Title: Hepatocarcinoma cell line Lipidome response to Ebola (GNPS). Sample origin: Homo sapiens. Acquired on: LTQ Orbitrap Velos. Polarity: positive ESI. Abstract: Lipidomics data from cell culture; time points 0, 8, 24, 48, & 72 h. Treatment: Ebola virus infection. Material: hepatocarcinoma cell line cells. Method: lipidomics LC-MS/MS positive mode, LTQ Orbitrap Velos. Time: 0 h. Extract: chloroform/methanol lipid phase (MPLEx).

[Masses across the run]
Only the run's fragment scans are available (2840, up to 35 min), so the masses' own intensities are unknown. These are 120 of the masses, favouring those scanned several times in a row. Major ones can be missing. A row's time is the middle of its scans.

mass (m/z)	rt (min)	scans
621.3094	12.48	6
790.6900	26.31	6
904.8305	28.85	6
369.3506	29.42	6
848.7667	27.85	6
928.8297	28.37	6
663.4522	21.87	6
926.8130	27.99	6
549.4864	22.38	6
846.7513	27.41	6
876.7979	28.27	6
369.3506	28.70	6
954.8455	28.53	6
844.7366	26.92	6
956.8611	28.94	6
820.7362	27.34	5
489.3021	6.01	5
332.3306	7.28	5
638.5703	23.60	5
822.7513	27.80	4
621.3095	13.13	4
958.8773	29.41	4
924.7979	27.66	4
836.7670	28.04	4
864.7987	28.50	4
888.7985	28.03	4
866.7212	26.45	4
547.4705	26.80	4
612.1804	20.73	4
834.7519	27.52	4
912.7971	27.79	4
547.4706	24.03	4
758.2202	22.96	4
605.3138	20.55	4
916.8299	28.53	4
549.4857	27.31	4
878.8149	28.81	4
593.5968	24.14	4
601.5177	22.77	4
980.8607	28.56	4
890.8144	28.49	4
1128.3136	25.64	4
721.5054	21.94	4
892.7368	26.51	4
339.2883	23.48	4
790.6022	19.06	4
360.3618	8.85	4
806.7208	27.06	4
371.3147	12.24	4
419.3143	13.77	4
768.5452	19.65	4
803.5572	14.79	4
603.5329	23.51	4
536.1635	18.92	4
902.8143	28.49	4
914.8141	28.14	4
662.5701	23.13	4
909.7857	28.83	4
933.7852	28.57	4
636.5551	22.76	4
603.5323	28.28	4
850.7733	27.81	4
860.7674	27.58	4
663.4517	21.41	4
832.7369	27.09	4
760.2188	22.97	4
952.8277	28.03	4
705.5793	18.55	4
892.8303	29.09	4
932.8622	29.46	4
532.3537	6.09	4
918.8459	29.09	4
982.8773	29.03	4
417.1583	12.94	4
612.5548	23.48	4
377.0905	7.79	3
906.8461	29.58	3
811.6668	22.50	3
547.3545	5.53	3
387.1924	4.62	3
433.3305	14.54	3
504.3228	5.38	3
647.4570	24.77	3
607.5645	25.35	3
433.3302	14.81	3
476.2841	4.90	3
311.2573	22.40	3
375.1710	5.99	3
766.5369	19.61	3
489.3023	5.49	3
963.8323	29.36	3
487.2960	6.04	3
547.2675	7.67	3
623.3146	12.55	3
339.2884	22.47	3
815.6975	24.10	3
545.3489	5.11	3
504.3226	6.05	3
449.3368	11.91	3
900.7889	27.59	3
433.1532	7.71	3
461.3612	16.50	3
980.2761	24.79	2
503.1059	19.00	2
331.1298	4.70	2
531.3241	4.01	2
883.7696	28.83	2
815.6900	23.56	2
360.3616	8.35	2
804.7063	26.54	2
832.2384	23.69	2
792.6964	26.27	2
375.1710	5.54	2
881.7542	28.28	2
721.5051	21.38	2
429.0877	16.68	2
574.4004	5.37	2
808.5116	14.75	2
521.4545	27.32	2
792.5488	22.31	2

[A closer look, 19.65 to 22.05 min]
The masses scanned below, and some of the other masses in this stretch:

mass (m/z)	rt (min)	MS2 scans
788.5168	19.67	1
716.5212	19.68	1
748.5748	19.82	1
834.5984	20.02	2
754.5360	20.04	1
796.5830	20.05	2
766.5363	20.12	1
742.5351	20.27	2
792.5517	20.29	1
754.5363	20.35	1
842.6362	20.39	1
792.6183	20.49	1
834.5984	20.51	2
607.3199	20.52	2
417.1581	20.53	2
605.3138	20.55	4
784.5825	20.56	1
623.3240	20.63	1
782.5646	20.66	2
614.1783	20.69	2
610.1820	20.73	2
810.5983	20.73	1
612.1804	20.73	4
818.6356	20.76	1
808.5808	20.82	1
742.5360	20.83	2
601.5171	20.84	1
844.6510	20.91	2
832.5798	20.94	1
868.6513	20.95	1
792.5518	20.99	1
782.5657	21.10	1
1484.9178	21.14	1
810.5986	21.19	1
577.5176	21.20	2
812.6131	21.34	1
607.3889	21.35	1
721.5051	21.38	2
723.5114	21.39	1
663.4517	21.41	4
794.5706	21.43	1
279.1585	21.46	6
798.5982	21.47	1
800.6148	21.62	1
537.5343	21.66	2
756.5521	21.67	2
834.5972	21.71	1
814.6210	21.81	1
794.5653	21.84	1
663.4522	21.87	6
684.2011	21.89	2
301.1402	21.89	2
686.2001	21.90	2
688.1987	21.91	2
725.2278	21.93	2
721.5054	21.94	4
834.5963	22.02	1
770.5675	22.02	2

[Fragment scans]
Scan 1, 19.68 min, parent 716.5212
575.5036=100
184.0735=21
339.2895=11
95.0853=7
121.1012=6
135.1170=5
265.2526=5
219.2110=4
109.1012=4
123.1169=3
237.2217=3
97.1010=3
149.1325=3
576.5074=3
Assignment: The ion is C39H75NO8P+. (p = 1.00). Likely class: Glycerophospholipids.
Fragment ions: m/z 575.5036 C37H67O4+ (loss of C2H8NO4P); m/z 339.2895 C21H39O3+; m/z 265.2526 C18H33O+; m/z 219.2110 C16H27+; m/z 184.0735 C5H15NO4P+; m/z 135.1170 C10H15+; m/z 121.1012 C9H13+; m/z 95.0853 C7H11+

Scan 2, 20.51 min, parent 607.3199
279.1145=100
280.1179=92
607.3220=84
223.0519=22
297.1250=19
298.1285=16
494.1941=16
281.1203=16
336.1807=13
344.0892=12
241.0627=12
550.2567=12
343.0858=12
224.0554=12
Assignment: Tentative composition C33H51O6P2+. The selected precursor is its M+2 isotope peak.

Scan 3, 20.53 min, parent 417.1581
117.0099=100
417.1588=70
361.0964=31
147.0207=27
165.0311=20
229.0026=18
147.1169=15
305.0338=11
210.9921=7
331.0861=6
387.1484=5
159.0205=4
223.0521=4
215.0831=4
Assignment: [M+H]+ of C19H30O6P2; best candidate, uncertain: CC(C)(C)c1ccc(OP2OCC3(COP(O)OC3)CO2)c(C(C)(C)C)c1. (p = 0.57).
Fragment ions: m/z 417.1588 C19H31O6P2+ precursor; m/z 387.1484 C18H29O5P2+ (loss of CH2O); m/z 361.0964 C15H23O6P2+ (loss of C4H8); m/z 331.0861 C14H21O5P2+ (loss of C5H10O); m/z 305.0338 C11H15O6P2+ (loss of C8H16); m/z 229.0026 C5H11O6P2+ (loss of C14H20); m/z 223.0521 C11H12O3P+ (loss of C8H19O3P); m/z 210.9921 C5H9O5P2+; m/z 159.0205 C6H8O3P+; m/z 147.1169 C11H15+; m/z 147.0207 C5H8O3P+
Candidates for C19H30O6P2 [M+H]+, with the chance of each: 0.57 CC(C)(C)c1ccc(OP2OCC3(COP(O)OC3)CO2)c(C(C)(C)C)c1; 0.03 CC(C)(C)c1cccc(C(C)(C)C)c1OP1OCC2(COP(O)OC2)CO1 (in silico); 0.40 other

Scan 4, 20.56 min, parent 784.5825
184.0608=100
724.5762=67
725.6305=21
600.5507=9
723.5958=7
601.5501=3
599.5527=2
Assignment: Likely the lipid PC 36:3 (C44H82NO8P, [M+H]+). A better scan would help confirm this. (p = 0.75).
Fragment ions: m/z 724.5762 C43H81O6P+•; m/z 600.5507 C43H70N+; m/z 184.0608 C8H10NO4+

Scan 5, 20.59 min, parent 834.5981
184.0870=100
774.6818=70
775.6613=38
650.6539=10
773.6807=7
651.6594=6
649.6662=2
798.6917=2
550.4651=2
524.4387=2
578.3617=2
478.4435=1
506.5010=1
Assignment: Tentative composition C48H85NO8P+. A better scan would help confirm this.

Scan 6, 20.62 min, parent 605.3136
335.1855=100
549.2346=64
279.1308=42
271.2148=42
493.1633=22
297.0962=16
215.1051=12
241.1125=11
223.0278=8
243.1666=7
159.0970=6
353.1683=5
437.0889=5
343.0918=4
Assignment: The ion is C33H51O6P2+. A better scan would help confirm this.

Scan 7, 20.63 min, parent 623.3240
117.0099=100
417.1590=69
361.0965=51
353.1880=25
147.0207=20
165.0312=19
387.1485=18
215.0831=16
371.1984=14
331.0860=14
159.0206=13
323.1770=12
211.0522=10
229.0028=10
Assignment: The ion is C33H53O7P2+. This ion alone may not settle the call. (p = 0.93).
Fragment ions: m/z 417.1590 C19H31O6P2+; m/z 387.1485 C18H29O5P2+; m/z 361.0965 C15H23O6P2+; m/z 353.1880 C19H30O4P+; m/z 331.0860 C14H21O5P2+; m/z 323.1770 C18H28O3P+; m/z 229.0028 C5H11O6P2+; m/z 215.0831 C10H16O3P+; m/z 211.0522 C10H12O3P+; m/z 165.0312 C5H10O4P+; m/z 159.0206 C6H8O3P+; m/z 147.0207 C5H8O3P+

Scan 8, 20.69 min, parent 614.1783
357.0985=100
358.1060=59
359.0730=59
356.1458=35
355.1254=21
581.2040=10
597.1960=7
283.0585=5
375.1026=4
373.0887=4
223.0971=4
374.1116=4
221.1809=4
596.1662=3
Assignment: Formula candidates: C29H32N3O10S+ 0.31. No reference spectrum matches.

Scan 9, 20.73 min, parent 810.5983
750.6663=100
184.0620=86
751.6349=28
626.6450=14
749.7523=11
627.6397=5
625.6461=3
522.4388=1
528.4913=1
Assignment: The ion is C46H85NO8P+.

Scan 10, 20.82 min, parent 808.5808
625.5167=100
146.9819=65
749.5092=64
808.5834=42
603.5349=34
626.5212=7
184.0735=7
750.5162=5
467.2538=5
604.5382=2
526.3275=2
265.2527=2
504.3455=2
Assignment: The ion is C44H84NNaO8P+. (p = 0.95).
Fragment ions: m/z 808.5834 C44H84NNaO8P+ precursor; m/z 749.5092 C41H75NaO8P+ (loss of C3H9N); m/z 603.5349 C39H71O4+; m/z 467.2538 C23H41NaO6P+; m/z 146.9819 C2H5NaO4P+

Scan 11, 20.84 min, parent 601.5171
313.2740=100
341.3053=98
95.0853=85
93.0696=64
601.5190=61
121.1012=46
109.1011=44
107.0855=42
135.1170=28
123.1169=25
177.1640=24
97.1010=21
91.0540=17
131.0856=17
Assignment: The ion is C39H69O4+. (p = 0.97). Likely class: Glycerolipids.
Fragment ions: m/z 601.5190 C39H69O4+ precursor; m/z 341.3053 C21H41O3+; m/z 313.2740 C19H37O3+; m/z 177.1640 C13H21+; m/z 135.1170 C10H15+; m/z 131.0856 C10H11+; m/z 123.1169 C9H15+; m/z 121.1012 C9H13+; m/z 109.1011 C8H13+; m/z 107.0855 C8H11+; m/z 97.1010 C7H13+; m/z 95.0853 C7H11+; m/z 93.0696 C7H9+; m/z 91.0540 C7H7+

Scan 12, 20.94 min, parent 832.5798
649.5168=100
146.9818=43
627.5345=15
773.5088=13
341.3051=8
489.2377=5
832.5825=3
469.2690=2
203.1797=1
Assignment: Tentatively the lipid PC 38:4 (C46H84NO8P, [M+Na]+). (p = 0.50).
Fragment ions: m/z 832.5825 C46H84NNaO8P+ precursor; m/z 773.5088 C43H75NaO8P+ (loss of C3H9N); m/z 489.2377 C25H39NaO6P+; m/z 341.3051 C21H41O3+; m/z 146.9818 C2H5NaO4P+

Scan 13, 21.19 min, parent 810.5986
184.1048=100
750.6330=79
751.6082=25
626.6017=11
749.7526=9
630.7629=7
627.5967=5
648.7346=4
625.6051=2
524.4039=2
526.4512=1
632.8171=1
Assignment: Tentative composition C46H85NO8P+. Much of the strong signal is not assigned to this ion.

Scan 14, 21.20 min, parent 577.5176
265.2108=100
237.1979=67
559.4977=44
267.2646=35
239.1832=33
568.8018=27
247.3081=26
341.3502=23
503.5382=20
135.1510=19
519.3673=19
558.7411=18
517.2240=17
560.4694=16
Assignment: The ion is C37H69O4+. A better scan would help confirm this.

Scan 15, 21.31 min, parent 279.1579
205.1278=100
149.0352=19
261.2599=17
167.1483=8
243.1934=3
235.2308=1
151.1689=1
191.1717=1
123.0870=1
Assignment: The ion is C16H23O4+. A better scan would help confirm this. Much of the strong signal is not assigned to this ion.

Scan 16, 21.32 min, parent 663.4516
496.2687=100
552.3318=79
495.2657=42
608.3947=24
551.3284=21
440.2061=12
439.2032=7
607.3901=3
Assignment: [M+H]+ of C42H63O4P, probably Tris(2,4-di-tert-butylphenyl)phosphate, CC(C)(C)c1ccc(OP(=O)(Oc2ccc(C(C)(C)C)cc2C(C)(C)C)Oc2ccc(C(C)(C)C)cc2C(C)(C)C)c(C(C)(C)C)c1.

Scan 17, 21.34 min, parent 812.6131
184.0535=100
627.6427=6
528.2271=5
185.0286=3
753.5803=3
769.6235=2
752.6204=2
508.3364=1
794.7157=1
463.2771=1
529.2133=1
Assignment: Tentative composition C46H87NO8P+.

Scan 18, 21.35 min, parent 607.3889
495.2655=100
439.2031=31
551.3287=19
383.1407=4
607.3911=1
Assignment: Ion C38H56O4P+, likely [M+H]+ of C38H55O4P; structure open. (p = 0.88). Likely class: Organic phosphoric acids and derivatives.
Fragment ions: m/z 607.3911 C38H56O4P+ precursor; m/z 551.3287 C34H48O4P+ (loss of C4H8); m/z 495.2655 C30H40O4P+ (loss of C8H16); m/z 439.2031 C26H32O4P+ (loss of C12H24); m/z 383.1407 C22H24O4P+
Candidates for C38H55O4P [M+H]+, with the chance of each: 0.16 CC(C)(C)c1ccc(OP(=O)(Oc2ccc(C(C)(C)C)cc2C(C)(C)C)Oc2ccc(C(C)(C)C)cc2C(C)(C)C)cc1 (in silico); 0.04 (2-tert-butylphenyl) bis(2,4-ditert-butylphenyl) phosphate, CC(C)(C)c1ccc(OP(=O)(Oc2ccccc2C(C)(C)C)Oc2ccc(C(C)(C)C)cc2C(C)(C)C)c(C(C)(C)C)c1; 0.80 other

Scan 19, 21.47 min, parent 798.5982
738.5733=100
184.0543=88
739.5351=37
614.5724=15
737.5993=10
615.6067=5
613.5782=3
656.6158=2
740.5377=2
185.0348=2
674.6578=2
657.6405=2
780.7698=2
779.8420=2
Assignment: The ion is C45H85NO8P+. A better scan would help confirm this.

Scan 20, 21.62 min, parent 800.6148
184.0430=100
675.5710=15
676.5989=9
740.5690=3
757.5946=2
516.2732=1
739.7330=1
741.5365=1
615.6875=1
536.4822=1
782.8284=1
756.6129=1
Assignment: Tentatively the lipid PE 40:2 (C45H86NO8P, [M+H]+). A better scan would help confirm this. (p = 0.67).
Fragment ions: m/z 676.5989 C39H83NO5P+ (loss of C6H4O3)

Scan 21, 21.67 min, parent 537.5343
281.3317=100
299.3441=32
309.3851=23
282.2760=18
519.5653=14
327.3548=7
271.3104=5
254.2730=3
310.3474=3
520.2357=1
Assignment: The ion is C34H69N2O2+. A better scan would help confirm this. Much of the strong signal is not assigned to this ion.

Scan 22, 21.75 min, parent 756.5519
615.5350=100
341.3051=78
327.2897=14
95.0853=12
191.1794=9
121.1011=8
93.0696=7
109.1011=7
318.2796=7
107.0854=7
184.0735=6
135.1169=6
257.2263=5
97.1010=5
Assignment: The ion is C42H79NO8P+. (p = 1.00).
Fragment ions: m/z 615.5350 C40H71O4+ (loss of C2H8NO4P); m/z 341.3051 C21H41O3+; m/z 327.2897 C20H39O3+; m/z 318.2796 C21H36NO+; m/z 257.2263 C19H29+; m/z 191.1794 C14H23+; m/z 184.0735 C5H15NO4P+; m/z 135.1169 C10H15+; m/z 121.1011 C9H13+; m/z 109.1011 C8H13+; m/z 107.0854 C8H11+; m/z 97.1010 C7H13+; m/z 95.0853 C7H11+; m/z 93.0696 C7H9+

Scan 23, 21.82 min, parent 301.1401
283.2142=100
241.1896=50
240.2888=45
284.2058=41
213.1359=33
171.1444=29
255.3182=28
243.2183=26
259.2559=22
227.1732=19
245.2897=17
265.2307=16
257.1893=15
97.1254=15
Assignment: The ion is C16H22NaO4+. This ion alone may not settle the call.

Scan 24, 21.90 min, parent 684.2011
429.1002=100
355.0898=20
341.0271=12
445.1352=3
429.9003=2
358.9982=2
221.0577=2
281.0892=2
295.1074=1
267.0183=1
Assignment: Likely siloxane background ion. A better scan would help confirm this. (p = 0.93)

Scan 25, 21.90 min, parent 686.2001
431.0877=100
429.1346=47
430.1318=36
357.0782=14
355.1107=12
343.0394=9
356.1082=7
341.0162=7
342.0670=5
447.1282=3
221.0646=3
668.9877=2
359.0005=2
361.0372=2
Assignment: Likely siloxane background ion. A better scan would help confirm this. (p = 0.93)

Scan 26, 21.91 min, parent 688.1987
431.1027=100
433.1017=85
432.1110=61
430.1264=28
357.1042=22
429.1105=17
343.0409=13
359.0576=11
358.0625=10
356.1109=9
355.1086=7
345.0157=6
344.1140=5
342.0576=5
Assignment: Formula candidates: C29H39NO16P+ 0.13. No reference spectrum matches.

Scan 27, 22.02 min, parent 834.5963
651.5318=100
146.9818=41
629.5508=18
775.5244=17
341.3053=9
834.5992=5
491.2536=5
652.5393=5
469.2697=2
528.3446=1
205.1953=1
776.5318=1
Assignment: Tentative composition C46H86NNaO8P+. (p = 0.59). Likely class: Glycerophospholipids.
Fragment ions: m/z 834.5992 C46H86NNaO8P+ precursor; m/z 775.5244 C43H77NaO8P+ (loss of C3H9N); m/z 652.5393 C37H76NNaO4P+ (loss of C9H10O4); m/z 629.5508 C41H73O4+; m/z 491.2536 C25H41NaO6P+; m/z 341.3053 C21H41O3+; m/z 146.9818 C2H5NaO4P+

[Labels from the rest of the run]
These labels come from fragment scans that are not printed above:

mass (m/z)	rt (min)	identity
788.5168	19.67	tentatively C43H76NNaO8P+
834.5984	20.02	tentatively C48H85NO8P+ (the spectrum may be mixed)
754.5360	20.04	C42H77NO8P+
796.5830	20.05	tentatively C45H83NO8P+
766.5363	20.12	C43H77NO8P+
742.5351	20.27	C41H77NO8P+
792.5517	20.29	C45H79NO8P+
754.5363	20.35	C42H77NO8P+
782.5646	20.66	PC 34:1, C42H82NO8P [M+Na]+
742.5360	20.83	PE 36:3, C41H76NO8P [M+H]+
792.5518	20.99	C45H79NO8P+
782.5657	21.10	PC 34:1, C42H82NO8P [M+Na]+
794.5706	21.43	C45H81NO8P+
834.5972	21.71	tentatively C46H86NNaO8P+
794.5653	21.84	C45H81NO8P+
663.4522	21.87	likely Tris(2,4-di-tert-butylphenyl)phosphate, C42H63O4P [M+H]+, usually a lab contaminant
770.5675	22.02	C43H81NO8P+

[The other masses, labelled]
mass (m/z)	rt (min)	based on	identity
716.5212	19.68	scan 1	C39H75NO8P+
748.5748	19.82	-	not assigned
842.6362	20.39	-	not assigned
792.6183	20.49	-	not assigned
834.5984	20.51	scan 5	tentatively C48H85NO8P+
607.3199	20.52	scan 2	perhaps an isotope peak of C33H51O6P2+
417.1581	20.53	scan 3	tentatively CC(C)(C)c1ccc(OP2OCC3(COP(O)OC3)CO2)c(C(C)(C)C)c1, C19H30O6P2 [M+H]+, usually a lab contaminant
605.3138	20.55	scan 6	probably C33H51O6P2+
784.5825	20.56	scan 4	likely PC 36:3, C44H82NO8P [M+H]+
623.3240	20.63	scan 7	probably C33H53O7P2+
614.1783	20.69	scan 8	not assigned
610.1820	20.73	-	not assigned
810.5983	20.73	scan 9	probably C46H85NO8P+
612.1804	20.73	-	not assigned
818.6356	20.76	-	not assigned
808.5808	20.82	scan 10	C44H84NNaO8P+
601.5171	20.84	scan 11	C39H69O4+
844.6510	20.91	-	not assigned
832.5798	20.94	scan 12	tentatively PC 38:4, C46H84NO8P [M+Na]+
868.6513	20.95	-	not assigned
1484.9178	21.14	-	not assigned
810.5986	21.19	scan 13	tentatively C46H85NO8P+ (the spectrum may be mixed)
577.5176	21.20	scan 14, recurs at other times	probably C37H69O4+ (perhaps background, or a peak's tail)
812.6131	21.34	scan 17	tentatively C46H87NO8P+
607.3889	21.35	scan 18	probably C38H55O4P [M+H]+
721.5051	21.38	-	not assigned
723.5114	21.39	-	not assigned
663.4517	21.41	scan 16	likely Tris(2,4-di-tert-butylphenyl)phosphate, C42H63O4P [M+H]+, usually a lab contaminant
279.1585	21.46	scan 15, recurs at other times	probably C16H23O4+ (the spectrum may be mixed) (perhaps background, or a peak's tail)
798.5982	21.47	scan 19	probably C45H85NO8P+
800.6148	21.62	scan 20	tentatively PE 40:2, C45H86NO8P [M+H]+
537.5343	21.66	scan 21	probably C34H69N2O2+ (the spectrum may be mixed)
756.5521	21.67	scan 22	C42H79NO8P+
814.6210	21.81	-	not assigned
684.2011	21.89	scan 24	probably a siloxane background ion
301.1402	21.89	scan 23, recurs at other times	probably C16H22NaO4+ (perhaps background, or a peak's tail)
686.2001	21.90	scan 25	probably a siloxane background ion
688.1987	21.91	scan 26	not assigned
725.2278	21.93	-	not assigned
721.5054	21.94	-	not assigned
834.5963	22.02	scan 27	tentatively C46H86NNaO8P+